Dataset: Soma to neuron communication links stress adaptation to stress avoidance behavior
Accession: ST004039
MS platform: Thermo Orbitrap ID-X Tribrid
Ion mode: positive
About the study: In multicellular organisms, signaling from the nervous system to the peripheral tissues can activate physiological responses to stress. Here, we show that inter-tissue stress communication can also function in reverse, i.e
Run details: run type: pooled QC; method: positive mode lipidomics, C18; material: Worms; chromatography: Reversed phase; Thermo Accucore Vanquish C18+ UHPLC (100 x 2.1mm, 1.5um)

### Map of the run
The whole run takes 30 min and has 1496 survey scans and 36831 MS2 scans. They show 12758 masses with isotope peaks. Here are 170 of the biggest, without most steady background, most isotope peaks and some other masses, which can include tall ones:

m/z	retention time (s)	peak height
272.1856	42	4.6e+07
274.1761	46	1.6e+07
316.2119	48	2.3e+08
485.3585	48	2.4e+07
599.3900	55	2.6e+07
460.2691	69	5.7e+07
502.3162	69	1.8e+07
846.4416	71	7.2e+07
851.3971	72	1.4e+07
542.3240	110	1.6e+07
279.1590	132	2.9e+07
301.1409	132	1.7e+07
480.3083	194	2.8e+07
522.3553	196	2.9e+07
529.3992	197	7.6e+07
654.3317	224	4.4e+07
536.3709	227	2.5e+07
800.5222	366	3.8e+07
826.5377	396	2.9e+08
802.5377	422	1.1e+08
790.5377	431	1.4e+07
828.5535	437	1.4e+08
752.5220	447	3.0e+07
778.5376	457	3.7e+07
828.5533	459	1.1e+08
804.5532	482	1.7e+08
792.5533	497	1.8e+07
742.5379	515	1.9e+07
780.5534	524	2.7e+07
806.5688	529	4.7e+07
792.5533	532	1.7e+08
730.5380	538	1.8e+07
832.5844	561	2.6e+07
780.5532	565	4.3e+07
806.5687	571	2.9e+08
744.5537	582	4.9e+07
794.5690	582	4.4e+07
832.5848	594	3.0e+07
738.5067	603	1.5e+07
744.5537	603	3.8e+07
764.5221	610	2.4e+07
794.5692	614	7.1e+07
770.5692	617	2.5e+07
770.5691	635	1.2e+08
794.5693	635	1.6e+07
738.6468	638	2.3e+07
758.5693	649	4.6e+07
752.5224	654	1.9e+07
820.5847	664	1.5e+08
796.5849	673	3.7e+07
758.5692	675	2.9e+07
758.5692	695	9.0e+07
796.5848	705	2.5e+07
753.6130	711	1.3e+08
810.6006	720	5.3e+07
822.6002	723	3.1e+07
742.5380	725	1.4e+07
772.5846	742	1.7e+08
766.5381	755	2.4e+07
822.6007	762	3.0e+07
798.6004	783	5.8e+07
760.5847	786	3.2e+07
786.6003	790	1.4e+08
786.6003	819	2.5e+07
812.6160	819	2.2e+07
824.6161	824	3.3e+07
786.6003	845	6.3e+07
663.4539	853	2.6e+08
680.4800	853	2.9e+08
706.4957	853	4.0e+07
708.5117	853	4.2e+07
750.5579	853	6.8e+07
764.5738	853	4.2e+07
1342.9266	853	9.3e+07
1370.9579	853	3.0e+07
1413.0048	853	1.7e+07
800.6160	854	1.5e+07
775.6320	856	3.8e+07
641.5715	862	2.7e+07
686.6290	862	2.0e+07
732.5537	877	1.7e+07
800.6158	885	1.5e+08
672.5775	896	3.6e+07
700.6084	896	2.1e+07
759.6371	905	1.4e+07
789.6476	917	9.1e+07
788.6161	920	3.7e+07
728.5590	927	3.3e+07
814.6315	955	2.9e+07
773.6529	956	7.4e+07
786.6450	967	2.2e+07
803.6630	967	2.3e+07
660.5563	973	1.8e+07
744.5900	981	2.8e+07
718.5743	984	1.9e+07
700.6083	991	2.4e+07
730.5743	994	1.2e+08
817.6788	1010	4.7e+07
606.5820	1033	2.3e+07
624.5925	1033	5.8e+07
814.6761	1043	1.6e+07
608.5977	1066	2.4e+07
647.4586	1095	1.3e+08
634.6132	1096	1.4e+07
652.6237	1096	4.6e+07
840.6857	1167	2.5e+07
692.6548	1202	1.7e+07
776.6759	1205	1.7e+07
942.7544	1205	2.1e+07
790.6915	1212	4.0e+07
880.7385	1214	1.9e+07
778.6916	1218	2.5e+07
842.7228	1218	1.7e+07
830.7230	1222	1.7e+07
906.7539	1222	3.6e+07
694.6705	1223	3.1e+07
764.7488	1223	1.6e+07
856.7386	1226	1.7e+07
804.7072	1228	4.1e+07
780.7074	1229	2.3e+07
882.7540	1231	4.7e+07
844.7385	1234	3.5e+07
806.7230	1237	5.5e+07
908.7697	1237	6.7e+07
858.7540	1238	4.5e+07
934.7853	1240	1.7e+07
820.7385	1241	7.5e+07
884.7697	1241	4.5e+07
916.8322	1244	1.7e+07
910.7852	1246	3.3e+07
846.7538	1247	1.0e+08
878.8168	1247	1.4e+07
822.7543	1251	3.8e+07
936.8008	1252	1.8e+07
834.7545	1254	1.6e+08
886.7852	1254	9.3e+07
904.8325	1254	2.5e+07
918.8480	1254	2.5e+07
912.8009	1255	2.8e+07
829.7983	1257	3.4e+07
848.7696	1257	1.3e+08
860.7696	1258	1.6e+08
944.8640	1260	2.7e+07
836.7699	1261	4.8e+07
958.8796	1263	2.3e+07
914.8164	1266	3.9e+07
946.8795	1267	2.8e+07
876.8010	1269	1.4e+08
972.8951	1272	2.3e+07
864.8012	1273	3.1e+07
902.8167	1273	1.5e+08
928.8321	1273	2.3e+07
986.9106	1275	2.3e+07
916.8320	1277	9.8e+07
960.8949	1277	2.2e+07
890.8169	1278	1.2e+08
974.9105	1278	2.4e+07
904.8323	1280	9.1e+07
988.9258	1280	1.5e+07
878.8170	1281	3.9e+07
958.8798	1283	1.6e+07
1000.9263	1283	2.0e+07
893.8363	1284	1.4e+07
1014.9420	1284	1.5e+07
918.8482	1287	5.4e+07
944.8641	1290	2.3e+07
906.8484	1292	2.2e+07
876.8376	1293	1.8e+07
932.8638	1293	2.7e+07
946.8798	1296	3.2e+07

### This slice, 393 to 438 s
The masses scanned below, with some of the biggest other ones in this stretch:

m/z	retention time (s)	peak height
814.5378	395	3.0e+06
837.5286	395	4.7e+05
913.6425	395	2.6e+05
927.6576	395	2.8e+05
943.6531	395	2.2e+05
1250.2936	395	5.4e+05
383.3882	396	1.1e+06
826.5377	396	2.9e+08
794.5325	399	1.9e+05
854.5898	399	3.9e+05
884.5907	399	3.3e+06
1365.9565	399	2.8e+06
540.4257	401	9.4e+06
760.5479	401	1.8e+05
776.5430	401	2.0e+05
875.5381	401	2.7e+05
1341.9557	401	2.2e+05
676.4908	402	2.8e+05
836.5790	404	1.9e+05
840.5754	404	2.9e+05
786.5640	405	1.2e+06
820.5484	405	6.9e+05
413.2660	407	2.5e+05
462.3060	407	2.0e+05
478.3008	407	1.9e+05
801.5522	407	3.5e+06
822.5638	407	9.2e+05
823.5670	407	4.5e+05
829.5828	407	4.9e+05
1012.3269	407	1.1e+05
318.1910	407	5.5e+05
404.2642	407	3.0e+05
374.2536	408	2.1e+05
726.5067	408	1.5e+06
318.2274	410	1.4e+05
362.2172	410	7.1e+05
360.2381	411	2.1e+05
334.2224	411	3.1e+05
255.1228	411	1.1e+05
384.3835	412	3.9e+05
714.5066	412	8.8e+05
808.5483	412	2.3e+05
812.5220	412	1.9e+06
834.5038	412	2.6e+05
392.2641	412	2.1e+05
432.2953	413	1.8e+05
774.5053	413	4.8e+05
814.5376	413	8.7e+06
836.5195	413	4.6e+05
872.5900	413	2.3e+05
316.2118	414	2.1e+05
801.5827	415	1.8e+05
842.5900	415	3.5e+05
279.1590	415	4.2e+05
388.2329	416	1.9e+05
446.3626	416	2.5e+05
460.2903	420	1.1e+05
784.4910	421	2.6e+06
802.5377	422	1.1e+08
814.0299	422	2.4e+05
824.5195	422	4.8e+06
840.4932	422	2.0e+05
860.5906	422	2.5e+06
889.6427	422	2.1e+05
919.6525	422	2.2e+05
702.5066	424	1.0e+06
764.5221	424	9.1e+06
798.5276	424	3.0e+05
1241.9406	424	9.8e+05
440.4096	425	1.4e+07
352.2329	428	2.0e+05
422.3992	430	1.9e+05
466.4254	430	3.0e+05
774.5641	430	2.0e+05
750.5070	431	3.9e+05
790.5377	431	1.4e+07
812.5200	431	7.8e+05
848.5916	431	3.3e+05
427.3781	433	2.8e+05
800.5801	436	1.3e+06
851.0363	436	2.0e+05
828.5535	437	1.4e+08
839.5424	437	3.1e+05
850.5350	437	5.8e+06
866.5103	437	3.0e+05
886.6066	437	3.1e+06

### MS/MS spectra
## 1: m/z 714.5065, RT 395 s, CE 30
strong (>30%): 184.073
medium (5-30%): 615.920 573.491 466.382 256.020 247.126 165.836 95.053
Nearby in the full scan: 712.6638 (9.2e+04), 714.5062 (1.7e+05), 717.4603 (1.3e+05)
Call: Tentative composition C39H73NO8P+. Confidence 0.81.
Annotated peaks:
184.073: C5H15NO4P+

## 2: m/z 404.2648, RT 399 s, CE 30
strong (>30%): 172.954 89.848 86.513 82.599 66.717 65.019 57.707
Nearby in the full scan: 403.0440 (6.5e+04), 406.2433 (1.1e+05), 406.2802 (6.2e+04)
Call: Tentative composition C20H38NO7+. This ion alone may not settle the call. Some main peaks are unassigned, so the spectrum may be mixed.

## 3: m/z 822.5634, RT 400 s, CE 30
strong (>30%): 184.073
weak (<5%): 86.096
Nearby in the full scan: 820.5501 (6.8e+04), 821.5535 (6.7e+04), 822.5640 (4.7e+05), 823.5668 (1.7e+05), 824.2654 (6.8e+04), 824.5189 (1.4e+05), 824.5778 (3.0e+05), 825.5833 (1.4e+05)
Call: Tentative composition C44H82NNaO9P+. Confidence 0.81. Likely class: Glycerophospholipids. This ion alone may not settle the call.
Annotated peaks:
86.096: C5H12N+

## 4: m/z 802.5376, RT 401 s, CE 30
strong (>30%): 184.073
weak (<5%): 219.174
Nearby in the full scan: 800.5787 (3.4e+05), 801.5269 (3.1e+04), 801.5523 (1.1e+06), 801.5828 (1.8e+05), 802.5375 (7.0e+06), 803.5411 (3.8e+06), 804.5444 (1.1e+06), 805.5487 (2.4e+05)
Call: phosphatidylcholine; PC 38:8; C46H76NO8P; [M+H]+. Sum composition; the individual chains are not resolved.
Annotated peaks:
184.073: C5H15NO4P+
219.174: C15H23O+

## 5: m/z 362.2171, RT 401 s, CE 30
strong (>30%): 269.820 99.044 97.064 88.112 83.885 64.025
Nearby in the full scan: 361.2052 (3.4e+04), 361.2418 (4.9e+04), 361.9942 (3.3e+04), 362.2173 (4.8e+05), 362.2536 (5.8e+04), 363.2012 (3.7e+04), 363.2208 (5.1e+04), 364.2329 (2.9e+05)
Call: Composition C17H32NO7+; not identified further. This scan alone may not settle the call. Confidence 0.91.
Annotated peaks:
97.064: C6H9O+
99.044: C5H7O2+

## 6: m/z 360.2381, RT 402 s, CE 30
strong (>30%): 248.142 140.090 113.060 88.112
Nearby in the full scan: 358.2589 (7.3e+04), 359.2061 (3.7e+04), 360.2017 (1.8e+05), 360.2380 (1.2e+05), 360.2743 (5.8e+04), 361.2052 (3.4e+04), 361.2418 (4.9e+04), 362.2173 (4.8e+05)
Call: Tentative composition C18H34NO6+. This scan alone may not settle the call. Confidence 0.88. The spectrum may be mixed.
Annotated peaks:
88.112: C5H14N+
113.060: C6H9O2+

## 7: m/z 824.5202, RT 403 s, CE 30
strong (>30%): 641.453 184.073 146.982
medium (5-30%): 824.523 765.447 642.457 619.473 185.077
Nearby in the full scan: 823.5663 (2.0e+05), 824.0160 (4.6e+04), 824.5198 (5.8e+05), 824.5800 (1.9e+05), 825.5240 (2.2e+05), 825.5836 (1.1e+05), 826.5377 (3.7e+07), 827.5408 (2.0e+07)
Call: Elutes with scan 4, and the two masses fit one molecule, C46H76NO8P, as [M+H]+ there and [M+Na]+ here. Without that clue: Tentative composition C43H80KNO9P+.
Annotated peaks:
765.447: C40H71KO9P+ (loss of C3H9N)
824.523: C43H80KNO9P+ (precursor)

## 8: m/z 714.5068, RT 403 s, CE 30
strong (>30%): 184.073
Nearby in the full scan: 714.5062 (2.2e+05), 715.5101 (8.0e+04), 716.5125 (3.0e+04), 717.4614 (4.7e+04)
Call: Tentative composition C39H73NO8P+.
Annotated peaks:
184.073: C5H15NO4P+

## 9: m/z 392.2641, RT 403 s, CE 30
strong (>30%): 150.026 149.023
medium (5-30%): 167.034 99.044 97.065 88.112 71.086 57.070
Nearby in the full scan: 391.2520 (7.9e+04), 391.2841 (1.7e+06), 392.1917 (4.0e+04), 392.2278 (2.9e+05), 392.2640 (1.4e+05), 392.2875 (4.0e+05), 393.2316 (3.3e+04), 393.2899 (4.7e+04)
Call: Tentative composition C19H38NO7+. This ion alone may not settle the call. Confidence 0.68. The spectrum may be mixed.
Annotated peaks:
57.070: C4H9+
71.086: C5H11+
88.112: C5H14N+
97.065: C6H9O+
99.044: C5H7O2+
149.023: C8H5O3+
167.034: C8H7O4+

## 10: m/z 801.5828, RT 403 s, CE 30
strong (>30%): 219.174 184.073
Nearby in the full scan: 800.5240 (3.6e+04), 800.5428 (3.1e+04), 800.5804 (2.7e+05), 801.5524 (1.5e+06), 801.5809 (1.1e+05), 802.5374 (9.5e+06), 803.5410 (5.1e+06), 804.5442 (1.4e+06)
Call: Probably PC 36:3;O, C44H82NO9P, as [M+H]+. The selected precursor is its M+1 isotope peak. Confidence 0.77. The spectrum may be mixed.

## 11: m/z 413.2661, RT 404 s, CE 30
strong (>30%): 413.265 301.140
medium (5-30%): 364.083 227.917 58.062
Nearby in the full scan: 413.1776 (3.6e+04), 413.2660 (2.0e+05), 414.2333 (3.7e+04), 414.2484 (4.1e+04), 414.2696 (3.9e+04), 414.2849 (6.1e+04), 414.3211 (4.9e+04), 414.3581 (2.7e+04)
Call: Composition C24H38NaO4+; not identified further. This scan alone may not settle the call.

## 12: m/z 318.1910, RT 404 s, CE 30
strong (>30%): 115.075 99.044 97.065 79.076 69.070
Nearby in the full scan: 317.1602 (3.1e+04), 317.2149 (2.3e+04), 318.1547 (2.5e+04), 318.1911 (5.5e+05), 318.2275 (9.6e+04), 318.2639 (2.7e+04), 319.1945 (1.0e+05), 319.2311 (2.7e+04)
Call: Tentative composition C15H28NO6+. Confidence 0.65.
Annotated peaks:
69.070: C5H9+
97.065: C6H9O+
99.044: C5H7O2+
115.075: C6H11O2+
Ranked candidates for C15H24O6 [M+NH4]+:
C=CC(=O)OCCOCC(C)(C)COCCOC(=O)C=C (0.09)
C=C(C(=O)OCCOC(=O)CCC(C)(C)C(=O)O)C(C)C (0.03)
something else (0.88)

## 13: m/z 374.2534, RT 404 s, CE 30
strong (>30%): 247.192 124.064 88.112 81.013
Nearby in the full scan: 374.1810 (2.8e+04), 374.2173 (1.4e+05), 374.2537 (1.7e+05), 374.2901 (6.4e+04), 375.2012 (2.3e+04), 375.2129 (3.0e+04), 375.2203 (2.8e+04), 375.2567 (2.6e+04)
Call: Tentative composition C19H36NO6+. This scan alone may not settle the call. Confidence 0.71. The spectrum may be mixed.
Annotated peaks:
88.112: C5H14N+
247.192: C16H25NO+•

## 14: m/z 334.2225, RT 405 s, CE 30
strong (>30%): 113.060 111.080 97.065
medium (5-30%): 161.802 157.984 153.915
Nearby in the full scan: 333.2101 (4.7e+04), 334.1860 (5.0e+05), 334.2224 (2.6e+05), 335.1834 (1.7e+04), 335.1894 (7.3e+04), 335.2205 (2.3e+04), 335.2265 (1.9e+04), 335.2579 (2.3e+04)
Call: Composition C16H32NO6+; not identified further. Confidence 0.97.
Annotated peaks:
97.065: C6H9O+
111.080: C7H11O+
113.060: C6H9O2+

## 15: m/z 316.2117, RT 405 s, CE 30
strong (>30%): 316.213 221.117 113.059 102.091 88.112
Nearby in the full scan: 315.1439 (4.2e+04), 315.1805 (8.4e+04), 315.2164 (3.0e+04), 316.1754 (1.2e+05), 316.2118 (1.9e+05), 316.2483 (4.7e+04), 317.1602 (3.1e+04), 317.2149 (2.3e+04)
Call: Tentative composition C16H30NO5+. Confidence 0.85.
Annotated peaks:
88.112: C5H14N+
102.091: C5H12NO+
113.059: C6H9O2+
221.117: C13H17O3+
316.213: C16H30NO5+ (precursor)

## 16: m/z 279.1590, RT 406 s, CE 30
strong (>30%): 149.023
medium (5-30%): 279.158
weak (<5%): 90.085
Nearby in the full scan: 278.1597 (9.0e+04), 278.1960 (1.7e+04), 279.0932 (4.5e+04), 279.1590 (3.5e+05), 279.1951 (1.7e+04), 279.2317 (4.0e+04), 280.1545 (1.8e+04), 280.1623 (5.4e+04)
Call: Tentative composition C16H23O4+. Confidence 0.89.
Annotated peaks:
149.023: C8H5O3+
279.158: C16H23O4+ (precursor)
Ranked candidates for C16H22O4 [M+H]+:
Dibutyl phthalate, CCCCOC(=O)c1ccccc1C(=O)OCCCC (0.26)
Diisobutyl phthalate, CC(C)COC(=O)c1ccccc1C(=O)OCC(C)C (0.05)
Octyl hydrogen phthalate, CCCCCCCCOC(=O)c1ccccc1C(=O)O (0.04)
something else (0.65)

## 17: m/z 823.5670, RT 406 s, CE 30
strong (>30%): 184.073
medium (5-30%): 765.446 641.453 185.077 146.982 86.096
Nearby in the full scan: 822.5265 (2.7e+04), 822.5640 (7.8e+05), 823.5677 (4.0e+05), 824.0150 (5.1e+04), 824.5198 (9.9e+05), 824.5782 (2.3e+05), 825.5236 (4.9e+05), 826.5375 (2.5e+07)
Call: Probably PC 38:6;O, C46H80NO9P, as [M+H]+. The selected precursor is its M+1 isotope peak. Confidence 0.83.

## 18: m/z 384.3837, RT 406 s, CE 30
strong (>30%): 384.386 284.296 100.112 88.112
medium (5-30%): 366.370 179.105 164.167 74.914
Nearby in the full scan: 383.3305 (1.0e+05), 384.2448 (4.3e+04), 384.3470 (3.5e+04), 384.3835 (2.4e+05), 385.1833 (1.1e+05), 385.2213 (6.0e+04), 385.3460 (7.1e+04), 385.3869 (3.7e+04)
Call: Ion C24H50NO2+, likely [M+H]+ of C24H49NO2; structure open. Confidence 0.87. The spectrum may be mixed.
Annotated peaks:
88.112: C5H14N+
100.112: C6H14N+
384.386: C24H50NO2+ (precursor)

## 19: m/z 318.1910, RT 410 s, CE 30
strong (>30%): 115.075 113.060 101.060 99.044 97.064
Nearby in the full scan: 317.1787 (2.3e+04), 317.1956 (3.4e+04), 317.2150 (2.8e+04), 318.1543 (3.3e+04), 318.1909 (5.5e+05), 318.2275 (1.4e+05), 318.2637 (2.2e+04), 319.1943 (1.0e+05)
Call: Tentative composition C15H28NO6+. Confidence 0.87.
Annotated peaks:
97.064: C6H9O+
99.044: C5H7O2+
101.060: C5H9O2+
113.060: C6H9O2+
115.075: C6H11O2+

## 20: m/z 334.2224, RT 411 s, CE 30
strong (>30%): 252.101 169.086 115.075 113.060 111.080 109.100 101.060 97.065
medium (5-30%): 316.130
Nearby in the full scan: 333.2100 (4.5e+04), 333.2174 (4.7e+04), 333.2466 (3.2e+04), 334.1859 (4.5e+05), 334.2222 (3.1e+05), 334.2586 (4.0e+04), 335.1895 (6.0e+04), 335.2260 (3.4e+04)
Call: Ion C16H32NO6+, likely [M+NH4]+ of C16H28O6; structure open. Confidence 0.73. The spectrum may be mixed.
Annotated peaks:
97.065: C6H9O+
101.060: C5H9O2+
109.100: C8H13+
111.080: C7H11O+
113.060: C6H9O2+
115.075: C6H11O2+
169.086: C9H13O3+

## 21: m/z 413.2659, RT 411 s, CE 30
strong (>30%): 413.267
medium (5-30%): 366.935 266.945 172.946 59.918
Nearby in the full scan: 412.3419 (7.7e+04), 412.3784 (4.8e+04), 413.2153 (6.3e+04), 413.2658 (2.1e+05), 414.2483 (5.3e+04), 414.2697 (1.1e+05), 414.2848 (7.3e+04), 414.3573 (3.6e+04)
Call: Composition C24H38NaO4+; not identified further. This scan alone may not settle the call.

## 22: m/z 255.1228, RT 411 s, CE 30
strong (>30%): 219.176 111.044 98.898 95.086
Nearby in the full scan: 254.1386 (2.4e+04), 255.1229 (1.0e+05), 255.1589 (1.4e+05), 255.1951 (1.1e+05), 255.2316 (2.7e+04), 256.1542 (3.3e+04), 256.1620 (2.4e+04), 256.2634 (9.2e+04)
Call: Composition C13H19O5+; not identified further. This scan alone may not settle the call. Confidence 0.91. The spectrum may be mixed.
Annotated peaks:
95.086: C7H11+
111.044: C6H7O2+

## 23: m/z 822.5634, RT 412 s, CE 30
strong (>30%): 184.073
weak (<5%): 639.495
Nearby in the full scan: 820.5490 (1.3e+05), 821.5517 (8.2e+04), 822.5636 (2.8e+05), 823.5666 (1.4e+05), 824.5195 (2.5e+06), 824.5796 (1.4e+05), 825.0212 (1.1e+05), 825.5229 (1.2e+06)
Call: Tentative composition C44H82NNaO9P+. This ion alone may not settle the call. Confidence 0.86.

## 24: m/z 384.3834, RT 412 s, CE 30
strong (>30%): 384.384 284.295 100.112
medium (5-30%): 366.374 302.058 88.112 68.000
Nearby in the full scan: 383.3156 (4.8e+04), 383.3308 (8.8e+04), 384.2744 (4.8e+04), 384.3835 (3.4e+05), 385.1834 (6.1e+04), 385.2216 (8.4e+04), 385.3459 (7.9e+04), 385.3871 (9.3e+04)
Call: Ion C24H50NO2+, likely [M+H]+ of C24H49NO2; structure open. Confidence 0.88. Likely class: Fatty Acyls.
Annotated peaks:
88.112: C5H14N+
100.112: C6H14N+
284.295: C18H38NO+
384.384: C24H50NO2+ (precursor)

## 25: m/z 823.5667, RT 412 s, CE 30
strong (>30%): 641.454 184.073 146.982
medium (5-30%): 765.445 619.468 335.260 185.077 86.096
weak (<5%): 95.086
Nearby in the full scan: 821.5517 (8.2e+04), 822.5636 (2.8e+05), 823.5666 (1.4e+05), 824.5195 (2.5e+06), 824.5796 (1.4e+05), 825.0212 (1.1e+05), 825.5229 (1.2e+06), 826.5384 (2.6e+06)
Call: Tentatively the lipid PC 38:6;O (C46H80NO9P, [M+H]+). The selected precursor is its M+1 isotope peak. Confidence 0.67.

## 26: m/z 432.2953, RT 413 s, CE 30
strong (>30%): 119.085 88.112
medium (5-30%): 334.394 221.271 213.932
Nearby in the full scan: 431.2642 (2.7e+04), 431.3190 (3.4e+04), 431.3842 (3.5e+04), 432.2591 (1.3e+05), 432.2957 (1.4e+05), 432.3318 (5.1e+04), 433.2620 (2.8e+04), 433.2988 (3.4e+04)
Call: Tentative composition C22H42NO7+. This scan alone may not settle the call. Confidence 0.88. The spectrum may be mixed.
Annotated peaks:
88.112: C5H14N+
119.085: C9H11+

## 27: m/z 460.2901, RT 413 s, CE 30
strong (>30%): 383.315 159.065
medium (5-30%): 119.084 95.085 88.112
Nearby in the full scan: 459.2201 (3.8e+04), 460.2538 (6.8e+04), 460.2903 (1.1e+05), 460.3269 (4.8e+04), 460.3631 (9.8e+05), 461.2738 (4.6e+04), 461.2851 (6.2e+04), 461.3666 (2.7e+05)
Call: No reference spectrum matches. Formula: undetermined. Fragments with one fitting formula: 159.065 C7H11O4+, 95.085 C7H11+, 88.112 C5H14N+. The spectrum may be mixed.

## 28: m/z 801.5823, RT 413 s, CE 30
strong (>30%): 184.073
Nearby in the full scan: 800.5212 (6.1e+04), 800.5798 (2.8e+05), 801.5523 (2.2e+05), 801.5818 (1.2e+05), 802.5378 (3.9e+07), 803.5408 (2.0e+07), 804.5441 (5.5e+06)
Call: Tentatively the lipid PC 36:3;O (C44H82NO9P, [M+H]+). The selected precursor is its M+1 isotope peak. Confidence 0.59. The spectrum may be mixed.

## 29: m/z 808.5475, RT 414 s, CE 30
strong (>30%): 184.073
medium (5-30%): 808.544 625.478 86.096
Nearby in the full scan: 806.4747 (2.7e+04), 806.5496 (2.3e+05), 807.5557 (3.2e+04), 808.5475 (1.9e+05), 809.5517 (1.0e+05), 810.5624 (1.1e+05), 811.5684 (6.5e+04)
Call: Composition C43H80NNaO9P+; not identified further. This ion alone may not settle the call. Confidence 0.91.
Annotated peaks:
86.096: C5H12N+
808.544: C43H80NNaO9P+ (precursor)

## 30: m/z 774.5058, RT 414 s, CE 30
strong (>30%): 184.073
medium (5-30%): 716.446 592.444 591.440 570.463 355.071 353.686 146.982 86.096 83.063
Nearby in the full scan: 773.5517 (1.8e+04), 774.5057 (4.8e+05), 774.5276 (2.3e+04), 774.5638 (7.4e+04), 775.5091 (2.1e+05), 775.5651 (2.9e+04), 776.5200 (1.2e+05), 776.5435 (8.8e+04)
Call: Composition C42H74NNaO8P+; not identified further. This scan alone may not settle the call. Confidence 0.96.
Annotated peaks:
86.096: C5H12N+
146.982: C2H5NaO4P+
591.440: C39H59O4+
592.444: C33H64NNaO4P+

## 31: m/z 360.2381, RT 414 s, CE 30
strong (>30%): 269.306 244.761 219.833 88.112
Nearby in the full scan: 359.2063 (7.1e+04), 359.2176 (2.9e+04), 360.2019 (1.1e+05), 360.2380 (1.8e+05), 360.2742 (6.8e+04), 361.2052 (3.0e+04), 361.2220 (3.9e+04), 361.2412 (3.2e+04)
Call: Tentative composition C18H34NO6+. Some main peaks are unassigned, so the spectrum may be mixed. The spectrum may be mixed.

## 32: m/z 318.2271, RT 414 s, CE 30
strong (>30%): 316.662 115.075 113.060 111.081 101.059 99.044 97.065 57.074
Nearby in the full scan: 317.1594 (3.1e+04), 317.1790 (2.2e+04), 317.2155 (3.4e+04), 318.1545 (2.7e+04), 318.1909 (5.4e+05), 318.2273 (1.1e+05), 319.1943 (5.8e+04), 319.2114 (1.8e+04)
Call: Tentative composition C16H32NO5+. Confidence 0.83. The spectrum may be mixed.
Annotated peaks:
97.065: C6H9O+
99.044: C5H7O2+
101.059: C5H9O2+
111.081: C7H11O+
113.060: C6H9O2+
115.075: C6H11O2+

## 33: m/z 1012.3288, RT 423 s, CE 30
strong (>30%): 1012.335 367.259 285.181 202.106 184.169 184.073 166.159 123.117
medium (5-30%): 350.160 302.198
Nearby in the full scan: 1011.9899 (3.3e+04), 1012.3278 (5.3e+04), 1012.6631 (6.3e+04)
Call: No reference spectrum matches. Formula: undetermined. Fragments with one fitting formula: 166.159 C11H20N+, 123.117 C9H15+. The spectrum may be mixed.

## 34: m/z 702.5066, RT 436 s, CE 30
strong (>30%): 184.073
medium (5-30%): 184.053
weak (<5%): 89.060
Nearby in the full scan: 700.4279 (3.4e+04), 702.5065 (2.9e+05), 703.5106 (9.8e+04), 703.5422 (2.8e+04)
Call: Fragments are those of a phosphatidylcholine. Mass fits PC 30:2, C38H72NO8P, as [M+H]+. Only the total of carbons and double bonds is known.
Annotated peaks:
184.073: C5H15NO4P+

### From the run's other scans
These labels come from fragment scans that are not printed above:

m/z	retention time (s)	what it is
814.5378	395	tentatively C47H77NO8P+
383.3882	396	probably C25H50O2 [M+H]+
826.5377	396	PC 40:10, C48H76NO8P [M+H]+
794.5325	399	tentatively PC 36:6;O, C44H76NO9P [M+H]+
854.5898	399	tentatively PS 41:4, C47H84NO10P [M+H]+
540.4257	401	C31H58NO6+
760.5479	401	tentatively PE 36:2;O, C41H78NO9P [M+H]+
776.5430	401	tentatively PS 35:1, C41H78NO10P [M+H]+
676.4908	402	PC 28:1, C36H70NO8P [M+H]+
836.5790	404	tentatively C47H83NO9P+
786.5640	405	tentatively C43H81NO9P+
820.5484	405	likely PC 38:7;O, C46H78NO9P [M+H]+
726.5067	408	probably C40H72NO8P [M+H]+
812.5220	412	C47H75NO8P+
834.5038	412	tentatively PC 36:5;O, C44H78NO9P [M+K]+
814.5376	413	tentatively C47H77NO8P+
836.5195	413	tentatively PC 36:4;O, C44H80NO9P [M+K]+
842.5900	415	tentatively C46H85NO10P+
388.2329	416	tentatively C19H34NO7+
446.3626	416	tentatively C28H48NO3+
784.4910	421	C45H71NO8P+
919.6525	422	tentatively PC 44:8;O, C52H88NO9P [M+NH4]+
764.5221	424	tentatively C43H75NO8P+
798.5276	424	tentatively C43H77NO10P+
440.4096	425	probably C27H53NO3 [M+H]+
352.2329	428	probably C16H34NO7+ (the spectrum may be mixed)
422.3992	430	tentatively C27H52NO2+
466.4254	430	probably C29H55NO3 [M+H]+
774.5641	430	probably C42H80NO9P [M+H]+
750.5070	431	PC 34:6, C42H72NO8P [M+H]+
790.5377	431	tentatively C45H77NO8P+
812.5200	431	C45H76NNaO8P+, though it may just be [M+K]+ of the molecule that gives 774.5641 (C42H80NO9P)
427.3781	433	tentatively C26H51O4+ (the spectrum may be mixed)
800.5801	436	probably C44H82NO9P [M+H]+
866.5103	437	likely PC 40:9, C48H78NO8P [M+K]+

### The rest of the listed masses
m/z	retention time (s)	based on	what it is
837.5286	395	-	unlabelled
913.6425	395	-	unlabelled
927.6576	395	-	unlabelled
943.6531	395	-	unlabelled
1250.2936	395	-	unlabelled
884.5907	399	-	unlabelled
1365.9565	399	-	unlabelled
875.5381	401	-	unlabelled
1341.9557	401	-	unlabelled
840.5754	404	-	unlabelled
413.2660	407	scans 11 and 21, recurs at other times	probably C24H38NaO4+ (perhaps background, or a peak's tail)
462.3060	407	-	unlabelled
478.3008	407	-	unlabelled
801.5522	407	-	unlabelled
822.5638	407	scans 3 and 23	tentatively C44H82NNaO9P+
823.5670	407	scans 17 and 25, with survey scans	probably an isotope peak of 822.5638
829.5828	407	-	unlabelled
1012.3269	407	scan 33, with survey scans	probably an isotope peak of 1011.9927
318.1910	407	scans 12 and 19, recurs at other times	tentatively C15H28NO6+ (perhaps background, or a peak's tail)
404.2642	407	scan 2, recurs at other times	tentatively C20H38NO7+ (the spectrum may be mixed) (perhaps background, or a peak's tail)
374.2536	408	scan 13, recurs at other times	tentatively C19H36NO6+ (the spectrum may be mixed) (perhaps background, or a peak's tail)
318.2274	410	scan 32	tentatively C16H32NO5+ (the spectrum may be mixed)
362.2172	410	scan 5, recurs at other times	probably C17H32NO7+ (perhaps background, or a peak's tail)
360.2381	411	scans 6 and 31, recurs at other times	tentatively C18H34NO6+ (the spectrum may be mixed) (perhaps background, or a peak's tail)
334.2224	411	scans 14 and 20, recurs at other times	probably C16H28O6 [M+NH4]+ (the spectrum may be mixed) (perhaps background, or a peak's tail)
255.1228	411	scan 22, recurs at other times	probably C13H19O5+ (the spectrum may be mixed) (perhaps background, or a peak's tail)
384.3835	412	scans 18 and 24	probably C24H49NO2 [M+H]+ (the spectrum may be mixed)
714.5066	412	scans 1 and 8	tentatively C39H73NO8P+
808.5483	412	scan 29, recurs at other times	probably C43H80NNaO9P+ (perhaps background, or a peak's tail)
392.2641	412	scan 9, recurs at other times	tentatively C19H38NO7+ (the spectrum may be mixed) (perhaps background, or a peak's tail)
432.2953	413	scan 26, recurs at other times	tentatively C22H42NO7+ (the spectrum may be mixed) (perhaps background, or a peak's tail)
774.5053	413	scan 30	probably C42H74NNaO8P+
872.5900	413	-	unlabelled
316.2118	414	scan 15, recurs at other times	tentatively C16H30NO5+ (perhaps background, or a peak's tail)
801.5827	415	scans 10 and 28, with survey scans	probably an isotope peak of 800.5798
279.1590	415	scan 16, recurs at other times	tentatively C16H23O4+ (perhaps background, or a peak's tail)
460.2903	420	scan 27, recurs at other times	unlabelled (perhaps background, or a peak's tail)
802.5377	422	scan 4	PC 38:8, C46H76NO8P [M+H]+
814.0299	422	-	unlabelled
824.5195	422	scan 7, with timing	tentatively C43H80KNO9P+, though it may just be [M+Na]+ of the molecule that gives 802.5377 (PC 38:8)
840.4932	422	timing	probably [M+K]+ of the molecule that gives 802.5377 (PC 38:8)
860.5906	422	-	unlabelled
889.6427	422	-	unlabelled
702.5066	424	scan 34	PC 30:2, C38H72NO8P [M+H]+
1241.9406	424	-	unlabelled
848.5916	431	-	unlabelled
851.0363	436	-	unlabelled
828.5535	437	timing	probably [M+H]+ of the molecule that gives 866.5103 (likely PC 40:9)
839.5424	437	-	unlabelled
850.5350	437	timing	probably [M+Na]+ of the molecule that gives 866.5103 (likely PC 40:9)
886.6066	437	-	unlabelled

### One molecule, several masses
- At 422 s, 2 masses probably come from one molecule, PC 38:8 (C46H76NO8P): 802.5377 [M+H]+ and 840.4932 [M+K]+.
- At 437 s, 3 masses probably come from one molecule, likely PC 40:9 (C48H78NO8P): 866.5103 [M+K]+, 828.5535 [M+H]+ and 850.5350 [M+Na]+.